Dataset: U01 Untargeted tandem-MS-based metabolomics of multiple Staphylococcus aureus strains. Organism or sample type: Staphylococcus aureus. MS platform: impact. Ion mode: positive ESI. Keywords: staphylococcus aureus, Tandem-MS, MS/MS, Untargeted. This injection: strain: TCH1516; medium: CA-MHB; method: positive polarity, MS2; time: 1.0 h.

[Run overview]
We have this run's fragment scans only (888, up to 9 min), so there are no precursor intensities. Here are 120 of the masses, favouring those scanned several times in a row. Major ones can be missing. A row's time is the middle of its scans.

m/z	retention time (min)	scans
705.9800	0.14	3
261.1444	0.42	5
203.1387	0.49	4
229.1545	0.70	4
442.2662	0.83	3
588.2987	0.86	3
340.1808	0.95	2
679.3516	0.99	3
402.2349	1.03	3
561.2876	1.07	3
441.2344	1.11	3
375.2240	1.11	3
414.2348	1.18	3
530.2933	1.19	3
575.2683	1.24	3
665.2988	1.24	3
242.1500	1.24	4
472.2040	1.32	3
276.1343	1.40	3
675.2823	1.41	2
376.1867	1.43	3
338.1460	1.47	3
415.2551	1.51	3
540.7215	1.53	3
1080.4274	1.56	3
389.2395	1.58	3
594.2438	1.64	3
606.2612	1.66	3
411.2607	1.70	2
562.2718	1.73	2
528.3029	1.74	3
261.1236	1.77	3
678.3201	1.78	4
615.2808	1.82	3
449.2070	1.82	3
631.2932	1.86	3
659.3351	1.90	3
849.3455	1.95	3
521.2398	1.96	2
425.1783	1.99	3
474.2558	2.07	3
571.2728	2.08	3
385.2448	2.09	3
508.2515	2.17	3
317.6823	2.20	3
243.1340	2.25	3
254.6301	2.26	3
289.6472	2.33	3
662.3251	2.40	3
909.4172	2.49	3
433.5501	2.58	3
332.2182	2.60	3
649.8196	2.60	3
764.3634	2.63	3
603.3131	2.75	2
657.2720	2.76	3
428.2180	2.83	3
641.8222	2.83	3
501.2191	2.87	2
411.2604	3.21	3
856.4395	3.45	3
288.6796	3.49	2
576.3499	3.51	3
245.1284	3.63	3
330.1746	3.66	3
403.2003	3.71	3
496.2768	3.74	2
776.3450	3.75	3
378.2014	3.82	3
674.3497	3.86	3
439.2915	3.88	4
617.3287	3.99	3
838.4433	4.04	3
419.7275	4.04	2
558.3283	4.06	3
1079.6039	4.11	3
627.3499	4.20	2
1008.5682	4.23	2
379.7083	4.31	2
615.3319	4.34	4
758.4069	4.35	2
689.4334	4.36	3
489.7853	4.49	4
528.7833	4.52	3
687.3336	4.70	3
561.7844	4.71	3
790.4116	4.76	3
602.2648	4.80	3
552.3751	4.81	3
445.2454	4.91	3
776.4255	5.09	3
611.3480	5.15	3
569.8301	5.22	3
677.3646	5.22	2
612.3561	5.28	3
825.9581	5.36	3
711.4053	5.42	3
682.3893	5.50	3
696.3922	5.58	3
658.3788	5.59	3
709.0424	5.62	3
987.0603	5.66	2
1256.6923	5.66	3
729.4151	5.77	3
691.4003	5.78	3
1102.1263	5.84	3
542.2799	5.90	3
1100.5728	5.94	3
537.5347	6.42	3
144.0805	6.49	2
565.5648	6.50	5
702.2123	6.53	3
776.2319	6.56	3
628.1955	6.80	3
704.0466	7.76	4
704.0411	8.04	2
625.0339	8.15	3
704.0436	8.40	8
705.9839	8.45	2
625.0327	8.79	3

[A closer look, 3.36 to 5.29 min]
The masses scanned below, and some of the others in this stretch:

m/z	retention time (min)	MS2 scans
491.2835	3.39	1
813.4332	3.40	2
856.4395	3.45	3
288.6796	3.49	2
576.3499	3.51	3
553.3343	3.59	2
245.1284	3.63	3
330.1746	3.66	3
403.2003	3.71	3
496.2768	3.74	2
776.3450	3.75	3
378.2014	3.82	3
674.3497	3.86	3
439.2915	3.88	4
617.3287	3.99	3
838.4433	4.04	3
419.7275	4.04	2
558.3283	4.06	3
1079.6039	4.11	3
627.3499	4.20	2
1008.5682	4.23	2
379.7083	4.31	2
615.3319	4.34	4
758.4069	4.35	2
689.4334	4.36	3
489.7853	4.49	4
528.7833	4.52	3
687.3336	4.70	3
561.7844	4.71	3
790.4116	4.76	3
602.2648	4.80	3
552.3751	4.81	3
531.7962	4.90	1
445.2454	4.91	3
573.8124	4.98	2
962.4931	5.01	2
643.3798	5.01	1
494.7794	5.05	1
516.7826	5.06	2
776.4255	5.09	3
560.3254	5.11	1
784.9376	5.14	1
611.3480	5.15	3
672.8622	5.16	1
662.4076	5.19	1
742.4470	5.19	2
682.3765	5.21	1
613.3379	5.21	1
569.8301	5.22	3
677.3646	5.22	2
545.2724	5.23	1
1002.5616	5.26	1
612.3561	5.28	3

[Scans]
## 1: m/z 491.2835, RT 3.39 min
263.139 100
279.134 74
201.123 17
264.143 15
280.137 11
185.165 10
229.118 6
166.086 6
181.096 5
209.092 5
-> Best ion formula, uncertain: C25H39N4O6+. Estimated probability 0.61.
Fragment ions:
  166.086 C9H12NO2+
  181.096 C9H13N2O2+
  185.165 C10H21N2O+
  201.123 C9H17N2O3+
  209.092 C10H13N2O3+
  229.118 C10H17N2O4+
  263.139 C14H19N2O3+
  279.134 C14H19N2O4+

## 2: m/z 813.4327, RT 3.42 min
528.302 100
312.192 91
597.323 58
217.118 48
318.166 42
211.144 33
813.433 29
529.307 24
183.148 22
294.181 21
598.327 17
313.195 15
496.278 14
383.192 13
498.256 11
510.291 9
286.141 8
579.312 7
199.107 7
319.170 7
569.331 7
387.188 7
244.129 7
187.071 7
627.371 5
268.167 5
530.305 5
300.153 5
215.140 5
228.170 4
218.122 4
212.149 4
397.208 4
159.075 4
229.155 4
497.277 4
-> Ion C36H61N8O13+, likely [M+H]+ of C36H60N8O13; structure open. Estimated probability 0.81.
Fragment ions:
  183.148 C10H19N2O+
  199.107 C9H15N2O3+
  211.144 C11H19N2O2+
  215.140 C10H19N2O3+
  228.170 C11H22N3O2+
  294.181 C15H24N3O3+
  813.433 C36H61N8O13+ (precursor)

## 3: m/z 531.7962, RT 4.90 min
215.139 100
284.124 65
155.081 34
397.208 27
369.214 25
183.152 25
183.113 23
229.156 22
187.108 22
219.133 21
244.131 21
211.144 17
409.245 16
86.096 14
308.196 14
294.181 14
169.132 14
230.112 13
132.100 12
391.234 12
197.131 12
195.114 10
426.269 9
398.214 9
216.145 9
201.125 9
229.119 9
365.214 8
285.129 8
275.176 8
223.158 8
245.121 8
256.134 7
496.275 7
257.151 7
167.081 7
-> By mass alone: 86.096 C5H12N+. Formula: undetermined. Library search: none.

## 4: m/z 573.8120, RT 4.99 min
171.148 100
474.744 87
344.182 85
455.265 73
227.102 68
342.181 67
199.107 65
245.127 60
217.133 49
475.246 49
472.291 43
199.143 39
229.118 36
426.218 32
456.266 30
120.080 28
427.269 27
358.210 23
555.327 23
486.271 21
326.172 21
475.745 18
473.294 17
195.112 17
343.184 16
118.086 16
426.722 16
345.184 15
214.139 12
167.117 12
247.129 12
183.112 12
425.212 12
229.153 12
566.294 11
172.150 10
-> By mass alone: 120.080 C8H10N+, 118.086 C5H12NO2+. Commonly read as 120.080 (phenylalanine immonium), though other structures fit. Formula: undetermined. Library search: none.

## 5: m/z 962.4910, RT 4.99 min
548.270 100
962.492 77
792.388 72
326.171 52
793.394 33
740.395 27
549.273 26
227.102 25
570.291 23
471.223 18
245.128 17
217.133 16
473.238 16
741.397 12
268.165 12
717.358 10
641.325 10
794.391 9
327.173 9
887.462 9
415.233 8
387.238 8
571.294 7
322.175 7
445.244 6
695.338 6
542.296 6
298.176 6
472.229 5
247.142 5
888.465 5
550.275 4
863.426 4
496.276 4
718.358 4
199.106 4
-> Ion C48H68N9O12+, likely [M+H]+ of C48H67N9O12; structure open. This scan alone may not settle the call. Estimated probability 0.78.
Chance of each structure for C48H67N9O12 [M+H]+:
  CC(NC(=O)C(N)C(C)C)C(=O)N1CCCC1C(=O)NC(Cc1ccccc1)C(=O)N1CCCC1C(=O)NC(CCC(=O)O)C(=O)NC(C(=O)NC(Cc1ccccc1)C(=O)NCC(=O)O)C(C)C (in silico), p=0.10
  something else, p=0.90
Fragment ions:
  217.133 C13H17N2O+
  245.128 C14H17N2O2+
  268.165 C13H22N3O3+
  863.426 C43H59N8O11+ (loss of C5H9NO)
  887.462 C46H63N8O10+ (loss of C2H5NO2)
  888.465 C45H62N9O10+ (loss of C3H6O2)
  962.492 C48H68N9O12+ (precursor)

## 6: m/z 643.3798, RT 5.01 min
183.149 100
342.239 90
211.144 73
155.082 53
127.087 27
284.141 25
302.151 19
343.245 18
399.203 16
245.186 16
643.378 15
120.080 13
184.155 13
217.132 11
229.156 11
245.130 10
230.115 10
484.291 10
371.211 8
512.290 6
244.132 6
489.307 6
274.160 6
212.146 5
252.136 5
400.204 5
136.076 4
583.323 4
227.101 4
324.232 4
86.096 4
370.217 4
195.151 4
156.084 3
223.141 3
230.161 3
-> Ion C33H51N6O7+, likely [M+H]+ of C33H50N6O7; structure open. Estimated probability 0.84.
Chance of each structure for C33H50N6O7 [M+H]+:
  CCC(C)C(NC(=O)C(NC(=O)C1CCCN1C(=O)C(Cc1ccccc1)NC(=O)C1CCCN1C(=O)CN)C(C)CC)C(=O)O, p=0.09
  CCC(C)C(NC(=O)C1CCCN1C(=O)C(Cc1ccccc1)NC(=O)C1CCCN1C(=O)CN)C(=O)NC(CC(C)C)C(=O)O, p=0.03
  something else, p=0.88
Fragment ions:
  120.080 C8H10N+
  127.087 C6H11N2O+
  136.076 C8H10NO+
  155.082 C7H11N2O2+
  183.149 C10H19N2O+
  211.144 C11H19N2O2+
  229.156 C11H21N2O3+
  244.132 C15H18NO2+
  245.186 C12H25N2O3+
  274.160 C20H20N+
  342.239 C17H32N3O4+
  399.203 C21H27N4O4+
  583.323 C30H43N6O6+ (loss of C3H8O)
  643.378 C33H51N6O7+ (precursor)

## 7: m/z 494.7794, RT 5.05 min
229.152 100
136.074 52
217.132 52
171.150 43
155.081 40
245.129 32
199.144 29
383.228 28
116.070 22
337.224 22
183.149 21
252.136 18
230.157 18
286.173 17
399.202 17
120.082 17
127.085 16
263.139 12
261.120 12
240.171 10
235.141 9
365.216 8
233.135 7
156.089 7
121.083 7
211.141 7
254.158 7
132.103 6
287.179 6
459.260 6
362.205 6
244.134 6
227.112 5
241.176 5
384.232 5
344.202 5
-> By mass alone: 120.082 C8H10N+, 116.070 C5H10NO2+. Commonly read as 120.082 (phenylalanine immonium), though other structures fit. Formula: undetermined. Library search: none.

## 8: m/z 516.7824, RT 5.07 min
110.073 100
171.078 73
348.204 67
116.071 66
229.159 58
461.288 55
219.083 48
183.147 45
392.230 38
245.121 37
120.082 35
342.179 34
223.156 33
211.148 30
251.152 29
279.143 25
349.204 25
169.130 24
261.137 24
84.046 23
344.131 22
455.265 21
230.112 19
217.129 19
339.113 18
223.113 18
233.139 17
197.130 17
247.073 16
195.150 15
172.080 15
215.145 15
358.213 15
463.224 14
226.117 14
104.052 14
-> By mass alone: 116.071 C5H10NO2+, 84.046 C4H6NO+. Commonly read as 84.046 (glutamate or glutamine fragment), though other structures fit. Formula: undetermined. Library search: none.

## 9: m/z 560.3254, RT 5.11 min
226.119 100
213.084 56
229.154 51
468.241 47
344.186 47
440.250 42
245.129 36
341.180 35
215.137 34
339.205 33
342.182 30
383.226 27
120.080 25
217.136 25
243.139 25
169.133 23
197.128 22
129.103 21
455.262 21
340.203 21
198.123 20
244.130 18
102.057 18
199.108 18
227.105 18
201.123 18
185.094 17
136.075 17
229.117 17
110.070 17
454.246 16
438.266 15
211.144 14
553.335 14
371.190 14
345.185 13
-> Best ion formula, uncertain: C25H46N5O9+. The call may need more than this one scan. Estimated probability 0.71.
Fragment ions:
  110.070 C5H8N3+
  120.080 C8H10N+
  129.103 C6H13N2O+
  136.075 C8H10NO+
  169.133 C9H17N2O+
  197.128 C10H17N2O2+
  198.123 C9H16N3O2+
  199.108 C9H15N2O3+
  201.123 C9H17N2O3+
  211.144 C11H19N2O2+
  213.084 C4H13N4O6+
  229.117 C10H17N2O4+
  229.154 C11H21N2O3+
  243.139 C16H19O2+
  245.129 C14H17N2O2+
  339.205 C16H27N4O4+
  345.185 C12H29N2O9+
  371.190 C16H27N4O6+
  440.250 C20H34N5O6+

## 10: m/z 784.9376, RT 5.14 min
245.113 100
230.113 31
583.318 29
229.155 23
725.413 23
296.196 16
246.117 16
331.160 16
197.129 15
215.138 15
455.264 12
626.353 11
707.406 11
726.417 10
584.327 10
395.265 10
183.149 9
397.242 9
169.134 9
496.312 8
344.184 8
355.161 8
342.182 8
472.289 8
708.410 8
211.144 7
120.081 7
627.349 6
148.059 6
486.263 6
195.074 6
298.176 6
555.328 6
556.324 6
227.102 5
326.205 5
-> By mass alone: 169.134 C9H17N2O+, 120.081 C8H10N+. Formula: undetermined. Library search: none.

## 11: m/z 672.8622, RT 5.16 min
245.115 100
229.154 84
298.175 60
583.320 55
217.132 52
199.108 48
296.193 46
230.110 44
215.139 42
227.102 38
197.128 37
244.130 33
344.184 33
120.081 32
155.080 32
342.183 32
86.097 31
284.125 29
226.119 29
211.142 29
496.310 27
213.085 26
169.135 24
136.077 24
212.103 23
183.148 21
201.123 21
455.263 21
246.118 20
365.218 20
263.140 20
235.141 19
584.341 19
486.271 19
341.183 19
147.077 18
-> By mass alone: 120.081 C8H10N+, 86.097 C5H12N+. Commonly read as 120.081 (phenylalanine immonium), 86.097 (leucine or isoleucine immonium), though other structures fit. Formula: undetermined. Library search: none.

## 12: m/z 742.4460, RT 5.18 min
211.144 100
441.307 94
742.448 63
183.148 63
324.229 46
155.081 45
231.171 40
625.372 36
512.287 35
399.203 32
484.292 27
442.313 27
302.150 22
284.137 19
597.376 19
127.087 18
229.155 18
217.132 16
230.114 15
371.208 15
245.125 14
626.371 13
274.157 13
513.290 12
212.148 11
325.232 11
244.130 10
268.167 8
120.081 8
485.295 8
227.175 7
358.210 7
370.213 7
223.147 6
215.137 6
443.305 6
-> [M+H]+ of C38H59N7O8; a weak lead is CCC(C)C(NC(=O)C(NC(=O)C1CCCN1C(=O)C(Cc1ccccc1)NC(=O)C1CCCN1C(=O)CN)C(C)CC)C(=O)NC(C(=O)O)C(C)C or something close to it. Estimated probability 0.52.
Chance of each structure for C38H59N7O8 [M+H]+:
  CCC(C)C(NC(=O)C(NC(=O)C1CCCN1C(=O)C(Cc1ccccc1)NC(=O)C1CCCN1C(=O)CN)C(C)CC)C(=O)NC(C(=O)O)C(C)C, p=0.42
  CCC(C)C(NC(=O)C1CCCN1C(=O)C(Cc1ccccc1)NC(=O)C1CCCN1C(=O)CN)C(=O)NC(CC(C)C)C(=O)NC(C(=O)O)C(C)C, p=0.12
  something else, p=0.46
Fragment ions:
  120.081 C8H10N+
  127.087 C6H11N2O+
  155.081 C7H11N2O2+
  183.148 C10H19N2O+
  211.144 C11H19N2O2+
  215.137 C10H19N2O3+
  217.132 C13H17N2O+
  223.147 C17H19+
  227.175 C12H23N2O2+
  229.155 C11H21N2O3+
  231.171 C11H23N2O3+
  245.125 C9H17N4O4+
  302.150 C16H20N3O3+
  512.287 C27H38N5O5+
  742.448 C38H60N7O8+ (precursor)

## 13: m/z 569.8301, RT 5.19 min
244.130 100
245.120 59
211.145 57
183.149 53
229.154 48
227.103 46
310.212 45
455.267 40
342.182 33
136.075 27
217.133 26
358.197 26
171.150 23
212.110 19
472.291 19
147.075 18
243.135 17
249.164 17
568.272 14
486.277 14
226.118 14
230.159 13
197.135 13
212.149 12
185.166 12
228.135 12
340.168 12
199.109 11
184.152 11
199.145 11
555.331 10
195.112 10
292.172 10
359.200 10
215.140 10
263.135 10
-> By mass alone: 171.150 C9H19N2O+, 147.075 C5H11N2O3+. Formula: undetermined. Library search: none.

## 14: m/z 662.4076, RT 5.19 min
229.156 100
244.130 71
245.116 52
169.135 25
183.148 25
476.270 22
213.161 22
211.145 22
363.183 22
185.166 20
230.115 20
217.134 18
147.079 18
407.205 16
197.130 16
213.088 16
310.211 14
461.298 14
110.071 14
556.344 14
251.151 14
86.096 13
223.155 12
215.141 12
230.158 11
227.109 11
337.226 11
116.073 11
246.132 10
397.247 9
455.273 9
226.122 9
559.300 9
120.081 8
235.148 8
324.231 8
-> By mass alone: 120.081 C8H10N+, 86.096 C5H12N+. Formula: undetermined. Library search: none.

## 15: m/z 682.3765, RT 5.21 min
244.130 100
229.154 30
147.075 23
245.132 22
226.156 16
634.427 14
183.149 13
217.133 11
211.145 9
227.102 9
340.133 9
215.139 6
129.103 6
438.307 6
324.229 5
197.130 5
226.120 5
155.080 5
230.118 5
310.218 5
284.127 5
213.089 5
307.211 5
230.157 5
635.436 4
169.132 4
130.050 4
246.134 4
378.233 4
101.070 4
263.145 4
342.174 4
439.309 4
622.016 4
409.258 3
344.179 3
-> Best ion formula, uncertain: C31H52N7O10+. Estimated probability 0.59.
Fragment ions:
  129.103 C6H13N2O+
  130.050 C5H8NO3+
  183.149 C10H19N2O+
  197.130 C10H17N2O2+
  211.145 C11H19N2O2+
  215.139 C10H19N2O3+
  217.133 C13H17N2O+
  229.154 C11H21N2O3+
  230.118 C14H16NO2+

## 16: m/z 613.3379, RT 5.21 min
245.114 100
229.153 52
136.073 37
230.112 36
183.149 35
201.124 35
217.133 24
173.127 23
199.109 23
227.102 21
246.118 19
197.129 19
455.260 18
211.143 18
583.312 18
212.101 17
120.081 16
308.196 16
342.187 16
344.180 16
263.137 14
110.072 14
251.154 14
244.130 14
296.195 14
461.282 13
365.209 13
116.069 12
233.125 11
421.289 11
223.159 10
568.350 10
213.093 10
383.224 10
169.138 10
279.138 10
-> By mass alone: 120.081 C8H10N+, 116.069 C5H10NO2+. Commonly read as 120.081 (phenylalanine immonium), though other structures fit. Formula: undetermined. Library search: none.

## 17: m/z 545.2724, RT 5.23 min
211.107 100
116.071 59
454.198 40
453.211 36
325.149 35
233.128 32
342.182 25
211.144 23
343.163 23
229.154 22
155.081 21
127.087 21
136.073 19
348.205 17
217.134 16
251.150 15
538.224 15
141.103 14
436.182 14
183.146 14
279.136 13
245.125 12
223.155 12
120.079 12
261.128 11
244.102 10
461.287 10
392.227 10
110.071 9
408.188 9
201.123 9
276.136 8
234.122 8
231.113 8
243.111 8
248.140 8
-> By mass alone: 141.103 C7H13N2O+, 127.087 C6H11N2O+, 116.071 C5H10NO2+. Formula: undetermined. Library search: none.

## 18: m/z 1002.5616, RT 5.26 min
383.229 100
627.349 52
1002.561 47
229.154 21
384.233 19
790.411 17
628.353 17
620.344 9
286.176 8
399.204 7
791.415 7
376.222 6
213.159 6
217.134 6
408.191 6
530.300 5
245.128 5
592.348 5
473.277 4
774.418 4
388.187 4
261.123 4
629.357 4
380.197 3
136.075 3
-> Ion C52H76N9O11+, likely [M+H]+ of C52H75N9O11; structure open. Estimated probability 0.88.
Fragment ions:
  213.159 C11H21N2O2+
  217.134 C13H17N2O+
  229.154 C11H21N2O3+
  245.128 C14H17N2O2+
  1002.561 C52H76N9O11+ (precursor)

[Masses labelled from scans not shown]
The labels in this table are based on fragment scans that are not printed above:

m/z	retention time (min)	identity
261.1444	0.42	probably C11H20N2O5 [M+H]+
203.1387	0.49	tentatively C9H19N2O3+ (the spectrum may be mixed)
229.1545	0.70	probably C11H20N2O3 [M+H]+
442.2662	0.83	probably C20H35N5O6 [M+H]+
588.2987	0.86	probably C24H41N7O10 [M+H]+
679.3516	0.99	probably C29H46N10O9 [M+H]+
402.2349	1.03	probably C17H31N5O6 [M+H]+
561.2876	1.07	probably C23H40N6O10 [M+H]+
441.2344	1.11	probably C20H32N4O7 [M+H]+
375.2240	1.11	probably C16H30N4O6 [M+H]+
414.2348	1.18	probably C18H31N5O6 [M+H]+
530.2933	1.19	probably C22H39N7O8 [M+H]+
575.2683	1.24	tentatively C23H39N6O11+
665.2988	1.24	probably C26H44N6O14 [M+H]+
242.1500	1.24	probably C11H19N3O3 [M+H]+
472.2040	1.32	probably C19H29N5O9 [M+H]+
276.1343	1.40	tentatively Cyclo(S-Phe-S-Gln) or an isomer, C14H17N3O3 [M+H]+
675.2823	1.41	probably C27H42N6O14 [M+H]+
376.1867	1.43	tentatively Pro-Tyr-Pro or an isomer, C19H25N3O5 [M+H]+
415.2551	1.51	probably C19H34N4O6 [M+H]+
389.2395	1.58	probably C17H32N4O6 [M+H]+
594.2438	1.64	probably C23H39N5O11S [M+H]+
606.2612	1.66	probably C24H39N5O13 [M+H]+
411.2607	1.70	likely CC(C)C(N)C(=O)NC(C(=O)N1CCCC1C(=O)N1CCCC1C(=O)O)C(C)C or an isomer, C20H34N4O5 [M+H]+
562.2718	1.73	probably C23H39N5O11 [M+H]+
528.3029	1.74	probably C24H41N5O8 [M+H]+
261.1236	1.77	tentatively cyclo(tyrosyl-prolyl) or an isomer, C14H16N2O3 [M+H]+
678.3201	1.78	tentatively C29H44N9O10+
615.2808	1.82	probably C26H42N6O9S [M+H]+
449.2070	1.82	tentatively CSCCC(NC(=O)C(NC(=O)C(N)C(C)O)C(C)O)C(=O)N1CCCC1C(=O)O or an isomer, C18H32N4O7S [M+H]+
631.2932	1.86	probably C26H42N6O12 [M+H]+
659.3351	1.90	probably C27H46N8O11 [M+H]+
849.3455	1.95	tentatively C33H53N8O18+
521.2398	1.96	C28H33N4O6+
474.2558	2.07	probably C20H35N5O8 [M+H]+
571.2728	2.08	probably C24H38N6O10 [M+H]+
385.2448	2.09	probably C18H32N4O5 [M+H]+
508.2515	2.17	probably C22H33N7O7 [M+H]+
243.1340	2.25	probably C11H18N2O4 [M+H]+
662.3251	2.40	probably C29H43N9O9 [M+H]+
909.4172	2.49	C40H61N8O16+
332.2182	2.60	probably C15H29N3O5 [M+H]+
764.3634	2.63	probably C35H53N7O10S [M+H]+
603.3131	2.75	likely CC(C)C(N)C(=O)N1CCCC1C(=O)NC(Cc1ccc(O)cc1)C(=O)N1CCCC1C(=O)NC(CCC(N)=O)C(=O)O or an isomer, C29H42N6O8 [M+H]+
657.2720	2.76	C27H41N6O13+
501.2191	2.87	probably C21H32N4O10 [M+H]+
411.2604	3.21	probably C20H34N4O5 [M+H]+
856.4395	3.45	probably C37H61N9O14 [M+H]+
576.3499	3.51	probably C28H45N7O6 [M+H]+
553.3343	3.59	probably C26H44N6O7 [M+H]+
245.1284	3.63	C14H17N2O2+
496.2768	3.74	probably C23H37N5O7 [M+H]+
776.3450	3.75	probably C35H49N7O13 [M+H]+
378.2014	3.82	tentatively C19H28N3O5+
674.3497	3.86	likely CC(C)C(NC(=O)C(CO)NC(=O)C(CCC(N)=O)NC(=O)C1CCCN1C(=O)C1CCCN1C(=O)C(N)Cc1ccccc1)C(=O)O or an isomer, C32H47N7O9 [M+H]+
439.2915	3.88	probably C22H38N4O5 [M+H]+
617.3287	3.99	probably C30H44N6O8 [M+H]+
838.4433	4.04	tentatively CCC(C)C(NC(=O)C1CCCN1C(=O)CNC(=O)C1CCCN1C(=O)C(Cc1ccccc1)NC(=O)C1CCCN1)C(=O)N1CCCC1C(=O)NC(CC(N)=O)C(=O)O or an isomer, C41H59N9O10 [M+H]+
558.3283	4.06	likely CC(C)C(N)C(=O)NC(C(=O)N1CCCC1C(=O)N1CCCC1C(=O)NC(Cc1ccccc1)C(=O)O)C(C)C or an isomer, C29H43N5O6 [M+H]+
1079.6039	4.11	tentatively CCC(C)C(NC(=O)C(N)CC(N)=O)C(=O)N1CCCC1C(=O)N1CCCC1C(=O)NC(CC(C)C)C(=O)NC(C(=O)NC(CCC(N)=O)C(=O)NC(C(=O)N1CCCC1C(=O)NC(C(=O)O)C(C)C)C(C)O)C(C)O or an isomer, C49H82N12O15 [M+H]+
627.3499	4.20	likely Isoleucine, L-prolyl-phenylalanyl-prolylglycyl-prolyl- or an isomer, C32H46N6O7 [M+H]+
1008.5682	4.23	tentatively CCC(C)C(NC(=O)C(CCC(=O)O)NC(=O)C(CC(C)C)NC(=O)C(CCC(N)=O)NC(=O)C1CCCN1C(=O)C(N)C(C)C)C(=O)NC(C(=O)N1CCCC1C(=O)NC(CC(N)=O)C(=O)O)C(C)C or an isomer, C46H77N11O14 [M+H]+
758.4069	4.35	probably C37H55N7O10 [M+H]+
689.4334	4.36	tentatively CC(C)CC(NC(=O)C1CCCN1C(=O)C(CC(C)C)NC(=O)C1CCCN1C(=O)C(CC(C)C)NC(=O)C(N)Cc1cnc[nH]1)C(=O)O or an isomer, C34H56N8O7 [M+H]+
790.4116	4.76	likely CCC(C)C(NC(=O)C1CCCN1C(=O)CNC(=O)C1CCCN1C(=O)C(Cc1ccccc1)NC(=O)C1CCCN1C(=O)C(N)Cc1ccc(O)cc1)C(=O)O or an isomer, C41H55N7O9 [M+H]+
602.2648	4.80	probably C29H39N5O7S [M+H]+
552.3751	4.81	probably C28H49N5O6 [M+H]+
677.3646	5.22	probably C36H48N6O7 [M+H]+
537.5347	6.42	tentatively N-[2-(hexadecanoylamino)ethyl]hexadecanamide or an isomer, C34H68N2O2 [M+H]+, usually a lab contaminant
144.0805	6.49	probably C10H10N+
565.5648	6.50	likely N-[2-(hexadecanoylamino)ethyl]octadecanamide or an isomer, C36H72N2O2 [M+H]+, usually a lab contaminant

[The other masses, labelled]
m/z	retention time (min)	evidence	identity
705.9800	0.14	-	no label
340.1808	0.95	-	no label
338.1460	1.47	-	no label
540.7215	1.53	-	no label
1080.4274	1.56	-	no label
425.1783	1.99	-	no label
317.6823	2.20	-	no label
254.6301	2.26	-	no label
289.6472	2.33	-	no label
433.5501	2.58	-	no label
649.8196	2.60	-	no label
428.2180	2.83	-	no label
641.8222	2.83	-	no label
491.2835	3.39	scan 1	tentatively C25H39N4O6+
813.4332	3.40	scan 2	probably C36H60N8O13 [M+H]+
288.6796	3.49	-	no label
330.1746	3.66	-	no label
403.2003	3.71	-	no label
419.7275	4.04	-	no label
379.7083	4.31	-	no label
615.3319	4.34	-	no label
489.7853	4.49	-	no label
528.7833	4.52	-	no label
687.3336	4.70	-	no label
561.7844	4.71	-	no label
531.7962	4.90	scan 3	no label
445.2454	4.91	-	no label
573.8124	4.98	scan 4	no label
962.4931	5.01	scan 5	probably C48H67N9O12 [M+H]+
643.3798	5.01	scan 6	probably C33H50N6O7 [M+H]+
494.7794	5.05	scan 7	no label
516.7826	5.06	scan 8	no label
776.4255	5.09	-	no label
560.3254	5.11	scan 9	tentatively C25H46N5O9+
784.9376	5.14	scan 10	no label
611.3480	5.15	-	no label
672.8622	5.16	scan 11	no label
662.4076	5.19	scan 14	no label
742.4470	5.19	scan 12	tentatively CCC(C)C(NC(=O)C(NC(=O)C1CCCN1C(=O)C(Cc1ccccc1)NC(=O)C1CCCN1C(=O)CN)C(C)CC)C(=O)NC(C(=O)O)C(C)C or an isomer, C38H59N7O8 [M+H]+
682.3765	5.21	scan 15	tentatively C31H52N7O10+
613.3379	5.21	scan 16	no label
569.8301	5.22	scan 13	no label
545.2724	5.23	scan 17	no label
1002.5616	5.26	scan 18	probably C52H75N9O11 [M+H]+
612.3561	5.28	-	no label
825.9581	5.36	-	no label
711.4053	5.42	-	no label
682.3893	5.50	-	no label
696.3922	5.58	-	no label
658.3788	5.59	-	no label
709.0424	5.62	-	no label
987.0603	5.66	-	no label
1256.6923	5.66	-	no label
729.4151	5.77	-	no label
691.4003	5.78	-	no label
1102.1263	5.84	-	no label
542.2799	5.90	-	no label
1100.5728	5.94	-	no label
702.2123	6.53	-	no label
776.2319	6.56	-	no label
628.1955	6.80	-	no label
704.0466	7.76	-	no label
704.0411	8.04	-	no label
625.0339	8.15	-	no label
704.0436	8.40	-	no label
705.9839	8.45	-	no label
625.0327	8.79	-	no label